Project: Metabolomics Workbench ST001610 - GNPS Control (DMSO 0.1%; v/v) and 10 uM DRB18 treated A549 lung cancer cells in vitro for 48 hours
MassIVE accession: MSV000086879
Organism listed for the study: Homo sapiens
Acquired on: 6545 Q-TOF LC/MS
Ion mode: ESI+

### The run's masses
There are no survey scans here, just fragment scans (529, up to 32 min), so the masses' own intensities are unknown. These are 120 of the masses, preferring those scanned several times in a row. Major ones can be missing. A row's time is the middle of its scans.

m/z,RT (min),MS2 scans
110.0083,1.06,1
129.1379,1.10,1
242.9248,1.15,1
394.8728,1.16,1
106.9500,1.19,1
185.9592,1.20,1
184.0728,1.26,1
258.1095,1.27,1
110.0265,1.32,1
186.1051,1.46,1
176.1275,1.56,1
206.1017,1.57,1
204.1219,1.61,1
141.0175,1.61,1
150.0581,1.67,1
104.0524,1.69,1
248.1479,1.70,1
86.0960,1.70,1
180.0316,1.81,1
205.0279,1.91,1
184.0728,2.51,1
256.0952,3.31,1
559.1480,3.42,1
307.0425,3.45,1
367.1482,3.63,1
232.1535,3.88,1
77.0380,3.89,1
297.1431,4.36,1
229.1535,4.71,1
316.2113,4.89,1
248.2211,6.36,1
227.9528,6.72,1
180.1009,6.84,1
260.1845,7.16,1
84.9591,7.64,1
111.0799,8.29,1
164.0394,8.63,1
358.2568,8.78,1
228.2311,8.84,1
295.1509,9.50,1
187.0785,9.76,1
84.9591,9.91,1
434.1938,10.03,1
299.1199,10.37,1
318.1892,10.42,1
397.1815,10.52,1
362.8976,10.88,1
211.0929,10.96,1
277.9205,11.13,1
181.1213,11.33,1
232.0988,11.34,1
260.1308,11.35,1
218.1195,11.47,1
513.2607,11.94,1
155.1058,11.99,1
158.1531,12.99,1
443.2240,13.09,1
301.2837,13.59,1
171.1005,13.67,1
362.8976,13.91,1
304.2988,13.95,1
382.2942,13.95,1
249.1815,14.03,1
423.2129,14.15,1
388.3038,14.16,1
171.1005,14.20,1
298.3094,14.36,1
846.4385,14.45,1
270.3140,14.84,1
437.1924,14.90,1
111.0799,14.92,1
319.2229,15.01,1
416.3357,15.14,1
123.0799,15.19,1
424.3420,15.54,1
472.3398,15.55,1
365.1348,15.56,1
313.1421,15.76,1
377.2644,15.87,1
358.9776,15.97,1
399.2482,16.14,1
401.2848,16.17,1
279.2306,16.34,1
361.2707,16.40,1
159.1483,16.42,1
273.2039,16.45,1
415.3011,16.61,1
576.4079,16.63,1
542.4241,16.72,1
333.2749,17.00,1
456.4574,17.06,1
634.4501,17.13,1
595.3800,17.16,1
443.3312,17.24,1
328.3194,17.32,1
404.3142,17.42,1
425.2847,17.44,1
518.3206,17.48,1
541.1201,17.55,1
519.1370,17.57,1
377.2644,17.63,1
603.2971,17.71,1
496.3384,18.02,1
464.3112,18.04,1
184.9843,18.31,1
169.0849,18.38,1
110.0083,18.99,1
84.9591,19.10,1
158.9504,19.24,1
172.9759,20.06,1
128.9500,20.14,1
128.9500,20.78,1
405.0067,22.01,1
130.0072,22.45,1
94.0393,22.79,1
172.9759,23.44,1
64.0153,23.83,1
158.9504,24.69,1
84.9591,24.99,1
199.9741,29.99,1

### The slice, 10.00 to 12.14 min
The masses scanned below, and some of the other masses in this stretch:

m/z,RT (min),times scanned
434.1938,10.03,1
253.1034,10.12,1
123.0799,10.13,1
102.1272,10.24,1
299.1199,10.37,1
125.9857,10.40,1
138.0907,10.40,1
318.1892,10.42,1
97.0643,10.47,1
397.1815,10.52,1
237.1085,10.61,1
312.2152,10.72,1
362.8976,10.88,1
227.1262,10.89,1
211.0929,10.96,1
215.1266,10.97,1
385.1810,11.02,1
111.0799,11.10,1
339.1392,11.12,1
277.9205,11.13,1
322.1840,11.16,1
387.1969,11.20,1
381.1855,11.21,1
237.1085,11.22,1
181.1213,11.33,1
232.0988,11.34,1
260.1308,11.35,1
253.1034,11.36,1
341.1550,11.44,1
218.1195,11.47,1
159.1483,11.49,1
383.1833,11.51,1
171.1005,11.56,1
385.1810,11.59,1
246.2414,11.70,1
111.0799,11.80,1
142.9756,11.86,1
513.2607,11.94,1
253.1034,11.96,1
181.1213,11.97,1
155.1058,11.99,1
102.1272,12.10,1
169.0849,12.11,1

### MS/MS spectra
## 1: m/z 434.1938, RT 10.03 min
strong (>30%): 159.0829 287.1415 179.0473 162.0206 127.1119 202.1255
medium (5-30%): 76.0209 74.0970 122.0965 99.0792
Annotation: Ion C18H32N3O7S+, likely [M+H]+ of C18H31N3O7S; structure open. Estimated probability 0.93. Class: Carboxylic acids and derivatives.
Annotated peaks: 74.0970 = C4H12N+; 76.0209 = C2H6NS+; 122.0965 = C8H12N+; 127.1119 = C8H15O+; 159.0829 = C8H15OS+; 179.0473 = C5H11N2O3S+; 202.1255 = C10H20NOS+; 287.1415 = C13H23N2O3S+ (C5H9NO4 lost)
Possible structures for C18H31N3O7S [M+H]+ (probability): CCCCCC(=O)CCSCC(NC(=O)CCC(N)C(=O)O)C(=O)NCC(=O)O (in silico), p=0.21; not listed, p=0.79

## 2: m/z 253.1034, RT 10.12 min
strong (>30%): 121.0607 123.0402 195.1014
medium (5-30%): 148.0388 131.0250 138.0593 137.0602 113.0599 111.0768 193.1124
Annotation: Mass differences fit C5H8O4 to 121.0607.

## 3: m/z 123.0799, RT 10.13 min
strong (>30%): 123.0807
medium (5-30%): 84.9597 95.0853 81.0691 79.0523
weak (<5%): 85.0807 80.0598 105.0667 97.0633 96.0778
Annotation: Composition C8H11O+; not identified further.

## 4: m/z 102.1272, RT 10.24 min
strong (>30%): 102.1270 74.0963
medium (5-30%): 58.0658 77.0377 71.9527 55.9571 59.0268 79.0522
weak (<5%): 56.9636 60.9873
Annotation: Ion C6H16N+, likely [M+H]+ of C6H15N; structure open.

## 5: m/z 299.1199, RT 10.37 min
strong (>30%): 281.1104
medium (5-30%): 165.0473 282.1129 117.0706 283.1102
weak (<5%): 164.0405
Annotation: Tentatively Cc1ccc2nc(SCC(C)(O)c3ccccc3)[nH]c2c1 (C17H18N2OS, [M+H]+). Estimated probability 0.60. Class: Benzimidazoles.
Annotated peaks: 117.0706 = C9H9+ (C8H10N2OS lost); 165.0473 = C8H9N2S+ (C9H10O lost); 281.1104 = C17H17N2S+ (H2O lost)
Possible structures for C17H18N2OS [M+H]+ (probability): Cc1ccc2nc(SCC(C)(O)c3ccccc3)[nH]c2c1, p=0.60; not listed, p=0.40

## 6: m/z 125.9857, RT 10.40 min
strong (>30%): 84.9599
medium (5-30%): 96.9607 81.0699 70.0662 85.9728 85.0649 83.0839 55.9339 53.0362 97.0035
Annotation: Not annotated.

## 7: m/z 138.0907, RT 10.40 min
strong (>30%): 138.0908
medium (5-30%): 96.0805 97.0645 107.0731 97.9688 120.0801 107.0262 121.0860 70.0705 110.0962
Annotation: Composition C8H12NO+; not identified further.

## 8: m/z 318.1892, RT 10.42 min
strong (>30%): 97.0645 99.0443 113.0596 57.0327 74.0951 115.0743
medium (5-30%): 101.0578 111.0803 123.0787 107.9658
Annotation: By mass alone: 74.0951 C4H12N+, 57.0327 C3H5O+.

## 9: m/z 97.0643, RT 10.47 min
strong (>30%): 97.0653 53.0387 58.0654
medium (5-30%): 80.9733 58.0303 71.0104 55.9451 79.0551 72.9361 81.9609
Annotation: Ion C6H9O+, likely [M+H]+ of C6H8O; structure open.

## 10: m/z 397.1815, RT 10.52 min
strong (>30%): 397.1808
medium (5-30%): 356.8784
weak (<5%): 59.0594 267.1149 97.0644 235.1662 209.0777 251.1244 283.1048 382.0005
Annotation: Mass differences fit C6H10O4 to 251.1244. By mass alone: 59.0594 C2H7N2+.

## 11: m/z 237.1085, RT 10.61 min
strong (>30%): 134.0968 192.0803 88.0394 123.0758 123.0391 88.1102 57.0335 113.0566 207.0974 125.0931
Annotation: Mass differences fit CH2O to 207.0974. By mass alone: 88.0394 C3H6NO2+, 57.0335 C3H5O+.

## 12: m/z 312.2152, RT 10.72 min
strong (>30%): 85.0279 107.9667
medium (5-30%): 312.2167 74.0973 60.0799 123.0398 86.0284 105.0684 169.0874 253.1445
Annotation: Level 3: CAR 10:2 | C17H29NO4 | [M+H]+.
Annotated peaks: 60.0799 = C3H10N+; 74.0973 = C4H12N+; 85.0279 = C4H5O2+; 253.1445 = C14H21O4+ (C3H9N lost); 312.2167 = C17H30NO4+ (precursor)

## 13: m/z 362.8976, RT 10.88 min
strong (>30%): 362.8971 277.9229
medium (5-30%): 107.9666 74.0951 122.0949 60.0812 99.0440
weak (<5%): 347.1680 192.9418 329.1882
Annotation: By mass alone: 74.0951 C4H12N+, 60.0812 C3H10N+.

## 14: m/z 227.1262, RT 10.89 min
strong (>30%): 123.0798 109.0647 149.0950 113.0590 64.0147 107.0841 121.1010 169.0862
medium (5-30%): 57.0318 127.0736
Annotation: Tentative composition C12H19O4+. Estimated probability 0.79.
Annotated peaks: 107.0841 = C8H11+ (C4H8O4 lost); 109.0647 = C7H9O+ (C5H10O3 lost); 113.0590 = C6H9O2+ (C6H10O2 lost); 121.1010 = C9H13+ (C3H6O4 lost); 123.0798 = C8H11O+ (C4H8O3 lost); 149.0950 = C10H13O+ (C2H6O3 lost); 169.0862 = C9H13O3+ (C3H6O lost)

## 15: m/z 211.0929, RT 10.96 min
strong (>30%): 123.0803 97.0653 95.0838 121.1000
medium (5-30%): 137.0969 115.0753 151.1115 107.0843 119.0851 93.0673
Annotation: Tentative composition C9H16NaO4+. This spectrum alone may not be enough to confirm it. Estimated probability 0.56.
Annotated peaks: 97.0653 = C6H9O+ (C3H7NaO3 lost); 115.0753 = C6H11O2+ (C3H5NaO2 lost); 119.0851 = C9H11+; 123.0803 = C8H11O+; 137.0969 = C9H13O+

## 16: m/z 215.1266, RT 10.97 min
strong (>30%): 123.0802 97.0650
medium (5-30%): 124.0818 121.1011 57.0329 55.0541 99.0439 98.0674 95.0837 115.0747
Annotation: Ion C11H19O4+, likely [M+H]+ of C11H18O4; structure open. Estimated probability 0.87.
Annotated peaks: 55.0541 = C4H7+ (C7H12O4 lost); 57.0329 = C3H5O+ (C8H14O3 lost); 97.0650 = C6H9O+ (C5H10O3 lost); 99.0439 = C5H7O2+ (C6H12O2 lost); 115.0747 = C6H11O2+ (C5H8O2 lost); 121.1011 = C9H13+ (C2H6O4 lost); 123.0802 = C8H11O+ (C3H8O3 lost)

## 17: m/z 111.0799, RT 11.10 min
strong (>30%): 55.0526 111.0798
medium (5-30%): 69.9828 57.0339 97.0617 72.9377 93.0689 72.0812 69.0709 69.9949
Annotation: Mass differences fit H2O to 93.0689. By mass alone: 69.0709 C5H9+, 57.0339 C3H5O+.

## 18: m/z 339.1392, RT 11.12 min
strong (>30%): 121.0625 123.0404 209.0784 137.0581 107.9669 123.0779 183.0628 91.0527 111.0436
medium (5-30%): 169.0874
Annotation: No annotation.

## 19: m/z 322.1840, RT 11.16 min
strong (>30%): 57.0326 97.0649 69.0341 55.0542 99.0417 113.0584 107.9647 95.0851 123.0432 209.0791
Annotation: Tentative composition C14H28NO7+. This spectrum alone may not be enough to confirm it. Estimated probability 0.67.
Annotated peaks: 55.0542 = C4H7+; 57.0326 = C3H5O+; 69.0341 = C4H5O+; 95.0851 = C7H11+; 97.0649 = C6H9O+; 113.0584 = C6H9O2+; 123.0432 = C7H7O2+; 209.0791 = C11H13O4+

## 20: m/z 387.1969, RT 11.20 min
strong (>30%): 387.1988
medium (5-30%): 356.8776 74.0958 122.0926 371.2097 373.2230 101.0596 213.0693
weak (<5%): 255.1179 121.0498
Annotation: By mass alone: 74.0958 C4H12N+.

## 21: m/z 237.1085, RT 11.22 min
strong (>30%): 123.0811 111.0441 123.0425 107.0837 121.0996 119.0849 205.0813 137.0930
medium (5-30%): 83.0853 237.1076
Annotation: Tentative composition C11H18NaO4+. This spectrum alone may not be enough to confirm it. Estimated probability 0.55.
Annotated peaks: 83.0853 = C6H11+ (C5H7NaO4 lost); 111.0441 = C6H7O2+ (C5H11NaO2 lost); 119.0849 = C9H11+; 123.0425 = C5H8NaO2+ (C6H10O2 lost); 123.0811 = C8H11O+ (C3H7NaO3 lost); 137.0930 = C7H14NaO+ (C4H4O3 lost); 237.1076 = C11H18NaO4+ (precursor)

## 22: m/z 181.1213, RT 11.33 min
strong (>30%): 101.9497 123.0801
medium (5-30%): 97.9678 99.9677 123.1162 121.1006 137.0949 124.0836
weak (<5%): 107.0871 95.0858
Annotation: Tentative composition C11H17O2+. Some main peaks are unassigned, so the spectrum may be mixed.

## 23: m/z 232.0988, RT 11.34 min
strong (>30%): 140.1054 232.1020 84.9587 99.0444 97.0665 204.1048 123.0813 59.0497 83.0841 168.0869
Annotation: Mass differences fit CO to 204.1048. By mass alone: 123.0813 C8H11O+, 83.0841 C6H11+, 59.0497 C3H7O+.

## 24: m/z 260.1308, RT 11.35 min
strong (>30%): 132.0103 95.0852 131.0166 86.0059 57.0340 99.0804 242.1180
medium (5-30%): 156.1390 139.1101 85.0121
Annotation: Ion C12H22NO3S+, likely [M+H]+ of C12H21NO3S; structure open. Estimated probability 0.77.
Annotated peaks: 57.0340 = C3H5O+; 86.0059 = C3H4NS+ (C9H18O3 lost); 95.0852 = C7H11+ (C5H11NO3S lost); 99.0804 = C6H11O+ (C6H11NO2S lost); 131.0166 = C5H7O2S+ (C7H15NO lost); 132.0103 = C4H6NO2S+ (C8H16O lost); 156.1390 = C9H18NO+ (C3H4O2S lost)

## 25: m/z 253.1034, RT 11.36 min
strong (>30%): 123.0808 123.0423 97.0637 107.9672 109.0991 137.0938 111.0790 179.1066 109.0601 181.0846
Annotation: No confident match or formula.

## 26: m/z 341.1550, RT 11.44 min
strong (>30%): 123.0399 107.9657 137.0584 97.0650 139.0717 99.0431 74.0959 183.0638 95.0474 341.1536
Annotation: Tentative composition C15H26NaO7+. This spectrum alone may not be enough to confirm it. Estimated probability 0.60.
Annotated peaks: 95.0474 = C4H8NaO+; 97.0650 = C6H9O+; 99.0431 = C5H7O2+; 139.0717 = C6H12NaO2+; 341.1536 = C15H26NaO7+ (precursor)

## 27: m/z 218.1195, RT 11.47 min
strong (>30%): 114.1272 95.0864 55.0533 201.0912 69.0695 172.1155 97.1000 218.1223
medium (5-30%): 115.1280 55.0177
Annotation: Ion C10H20NO2S+, likely [M+H]+ of C10H19NO2S; structure open. Estimated probability 0.80. Class: Carboxylic acids and derivatives.
Annotated peaks: 55.0177 = C3H3O+ (C7H17NOS lost); 55.0533 = C4H7+ (C6H13NO2S lost); 69.0695 = C5H9+ (C5H11NO2S lost); 95.0864 = C7H11+ (C3H9NO2S lost); 97.1000 = C7H13+ (C3H7NO2S lost); 114.1272 = C7H16N+ (C3H4O2S lost); 172.1155 = C9H18NS+ (CH2O2 lost); 218.1223 = C10H20NO2S+ (precursor)
Possible structures for C10H19NO2S [M+H]+ (probability): CCC=CCCCNC(CS)C(=O)O, p=0.38; 2-hexyl-1,3-thiazolidine-4-carboxylic acid, CCCCCCC1NC(C(=O)O)CS1, p=0.03; not listed, p=0.59

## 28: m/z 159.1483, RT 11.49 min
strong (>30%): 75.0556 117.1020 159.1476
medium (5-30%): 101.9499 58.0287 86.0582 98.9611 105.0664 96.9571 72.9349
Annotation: Ion C8H19N2O+, likely [M+H]+ of C8H18N2O; structure open. Estimated probability 0.81.
Annotated peaks: 58.0287 = C2H4NO+ (C6H15N lost); 75.0556 = C2H7N2O+ (C6H12 lost); 117.1020 = C5H13N2O+ (C3H6 lost); 159.1476 = C8H19N2O+ (precursor)

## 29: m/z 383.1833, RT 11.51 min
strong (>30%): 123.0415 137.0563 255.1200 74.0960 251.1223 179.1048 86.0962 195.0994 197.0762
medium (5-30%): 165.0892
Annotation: By mass alone: 86.0962 C5H12N+, 74.0960 C4H12N+.

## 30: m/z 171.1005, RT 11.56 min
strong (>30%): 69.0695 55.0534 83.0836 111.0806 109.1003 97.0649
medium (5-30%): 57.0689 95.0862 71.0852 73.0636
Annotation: Ion C9H15O3+, likely [M+H]+ of C9H14O3; structure open. Estimated probability 0.82.
Annotated peaks: 55.0534 = C4H7+ (C5H8O3 lost); 57.0689 = C4H9+ (C5H6O3 lost); 69.0695 = C5H9+ (C4H6O3 lost); 71.0852 = C5H11+ (C4H4O3 lost); 73.0636 = C4H9O+ (C5H6O2 lost); 95.0862 = C7H11+ (C2H4O3 lost); 97.0649 = C6H9O+ (C3H6O2 lost); 109.1003 = C8H13+ (CH2O3 lost); 111.0806 = C7H11O+ (C2H4O2 lost)
Possible structures for C9H14O3 [M+H]+ (probability): 4-hydroxybut-2-enyl 2-methylbut-2-enoate, CC=C(C)C(=O)OCC=CCO, p=0.29; 3-Hexenyl pyruvate, CCC=CCCOC(=O)C(C)=O, p=0.08; not listed, p=0.63

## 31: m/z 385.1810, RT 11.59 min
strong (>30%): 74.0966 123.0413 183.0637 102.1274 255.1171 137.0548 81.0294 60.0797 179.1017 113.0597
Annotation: By mass alone: 102.1274 C6H16N+, 74.0966 C4H12N+, 60.0797 C3H10N+.

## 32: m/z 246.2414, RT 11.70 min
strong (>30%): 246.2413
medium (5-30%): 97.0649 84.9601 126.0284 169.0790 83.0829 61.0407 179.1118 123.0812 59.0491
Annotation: Tentative composition C14H32NO2+. This scan alone may not settle the call.

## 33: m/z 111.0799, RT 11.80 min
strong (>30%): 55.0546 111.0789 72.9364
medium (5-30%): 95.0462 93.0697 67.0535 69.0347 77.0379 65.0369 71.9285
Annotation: Composition C7H11O+; not identified further. Estimated probability 0.98.
Annotated peaks: 55.0546 = C4H7+ (C3H4O lost); 67.0535 = C5H7+ (C2H4O lost); 69.0347 = C4H5O+ (C3H6 lost); 77.0379 = C6H5+; 93.0697 = C7H9+ (H2O lost); 111.0789 = C7H11O+ (precursor)

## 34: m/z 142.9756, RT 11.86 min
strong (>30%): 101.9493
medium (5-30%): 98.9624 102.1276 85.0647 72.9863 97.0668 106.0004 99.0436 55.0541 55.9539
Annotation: No annotation.

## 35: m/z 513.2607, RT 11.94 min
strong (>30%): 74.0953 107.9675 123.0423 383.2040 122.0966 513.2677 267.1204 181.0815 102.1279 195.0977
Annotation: By mass alone: 122.0966 C8H12N+, 102.1279 C6H16N+, 74.0953 C4H12N+.

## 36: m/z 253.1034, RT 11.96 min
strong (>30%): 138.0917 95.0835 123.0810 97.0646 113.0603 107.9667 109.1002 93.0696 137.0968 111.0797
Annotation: By mass alone: 137.0968 C9H13O+, 123.0810 C8H11O+, 113.0603 C6H9O2+, 93.0696 C7H9+.

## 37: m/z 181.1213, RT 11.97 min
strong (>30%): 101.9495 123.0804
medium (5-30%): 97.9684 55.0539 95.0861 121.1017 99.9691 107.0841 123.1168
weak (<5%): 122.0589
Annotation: Tentative composition C9H18NaO2+. Some main peaks are unassigned, so the spectrum may be mixed.

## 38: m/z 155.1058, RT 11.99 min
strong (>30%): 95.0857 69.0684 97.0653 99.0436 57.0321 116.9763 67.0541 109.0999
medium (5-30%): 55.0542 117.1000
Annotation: Composition C9H15O2+; not identified further.

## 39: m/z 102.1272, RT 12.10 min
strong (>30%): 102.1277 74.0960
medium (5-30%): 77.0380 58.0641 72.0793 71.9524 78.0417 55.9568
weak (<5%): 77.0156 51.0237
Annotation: Ion C6H16N+, likely [M+H]+ of C6H15N; structure open. Estimated probability 0.88. Class: Organonitrogen compounds.
Annotated peaks: 58.0641 = C3H8N+ (C3H8 lost); 74.0960 = C4H12N+ (C2H4 lost); 102.1277 = C6H16N+ (precursor)
Possible structures for C6H15N [M+H]+ (probability): Triethylamine, CCN(CC)CC, p=0.11; hexylamine, CCCCCCN, p=0.11; 1,3-Dimethylbutylamine, CC(C)CC(C)N, p=0.05; butan-2-yl-methanidyl-methylazanium, [CH2-][NH+](C)C(C)CC, p=0.04; not listed, p=0.69

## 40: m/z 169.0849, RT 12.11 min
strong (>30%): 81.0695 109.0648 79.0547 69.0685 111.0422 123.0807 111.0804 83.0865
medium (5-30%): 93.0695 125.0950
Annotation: Ion C9H13O3+, likely [M+H]+ of C9H12O3; structure open. Estimated probability 0.85.
Annotated peaks: 69.0685 = C5H9+ (C4H4O3 lost); 79.0547 = C6H7+ (C3H6O3 lost); 81.0695 = C6H9+ (C3H4O3 lost); 83.0865 = C6H11+ (C3H2O3 lost); 93.0695 = C7H9+ (C2H4O3 lost); 109.0648 = C7H9O+ (C2H4O2 lost); 111.0804 = C7H11O+ (C2H2O2 lost); 123.0807 = C8H11O+ (CH2O2 lost); 125.0950 = C8H13O+ (CO2 lost)
Possible structures for C9H12O3 [M+H]+ (probability): Epoxyoxophorone, CC1(C)CC(=O)C2OC2(C)C1=O, p=0.15; not listed, p=0.85

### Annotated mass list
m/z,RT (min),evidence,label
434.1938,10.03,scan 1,probably C18H31N3O7S [M+H]+
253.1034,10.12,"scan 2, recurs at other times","unknown (perhaps background, or a peak's tail)"
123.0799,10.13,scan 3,probably C8H11O+
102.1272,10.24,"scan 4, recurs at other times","probably C6H15N [M+H]+ (perhaps background, or a peak's tail)"
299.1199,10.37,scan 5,"tentatively Cc1ccc2nc(SCC(C)(O)c3ccccc3)[nH]c2c1, C17H18N2OS [M+H]+"
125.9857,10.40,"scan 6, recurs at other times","unknown (perhaps background, or a peak's tail)"
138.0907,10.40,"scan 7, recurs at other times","probably C8H12NO+ (perhaps background, or a peak's tail)"
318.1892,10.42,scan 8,unknown
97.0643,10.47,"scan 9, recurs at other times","probably C6H8O [M+H]+ (perhaps background, or a peak's tail)"
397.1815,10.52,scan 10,unknown
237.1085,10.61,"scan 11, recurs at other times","unknown (perhaps background, or a peak's tail)"
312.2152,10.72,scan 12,"CAR 10:2, C17H29NO4 [M+H]+"
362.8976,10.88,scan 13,unknown
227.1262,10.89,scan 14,tentatively C12H19O4+
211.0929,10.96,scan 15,tentatively C9H16NaO4+
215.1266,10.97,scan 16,probably C11H18O4 [M+H]+
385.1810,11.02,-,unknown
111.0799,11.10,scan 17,unknown
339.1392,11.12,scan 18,unknown
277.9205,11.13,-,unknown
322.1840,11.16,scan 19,tentatively C14H28NO7+
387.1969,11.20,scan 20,unknown
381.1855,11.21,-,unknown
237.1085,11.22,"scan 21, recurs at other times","tentatively C11H18NaO4+ (perhaps background, or a peak's tail)"
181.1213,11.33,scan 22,tentatively C11H17O2+ (the spectrum may be mixed)
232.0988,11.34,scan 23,unknown
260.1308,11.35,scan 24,probably C12H21NO3S [M+H]+
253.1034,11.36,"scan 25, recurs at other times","unknown (perhaps background, or a peak's tail)"
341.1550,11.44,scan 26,tentatively C15H26NaO7+
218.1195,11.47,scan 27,probably C10H19NO2S [M+H]+
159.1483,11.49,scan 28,probably C8H18N2O [M+H]+
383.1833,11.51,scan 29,unknown
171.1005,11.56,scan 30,probably C9H14O3 [M+H]+
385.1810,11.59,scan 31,unknown
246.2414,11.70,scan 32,tentatively C14H32NO2+
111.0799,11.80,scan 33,C7H11O+
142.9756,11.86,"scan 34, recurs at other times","unknown (perhaps background, or a peak's tail)"
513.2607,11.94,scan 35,unknown
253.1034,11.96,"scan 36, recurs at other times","unknown (perhaps background, or a peak's tail)"
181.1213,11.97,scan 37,tentatively C9H18NaO2+ (the spectrum may be mixed)
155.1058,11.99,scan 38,probably C9H15O2+
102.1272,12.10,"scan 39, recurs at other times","probably C6H15N [M+H]+ (perhaps background, or a peak's tail)"
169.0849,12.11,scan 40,probably C9H12O3 [M+H]+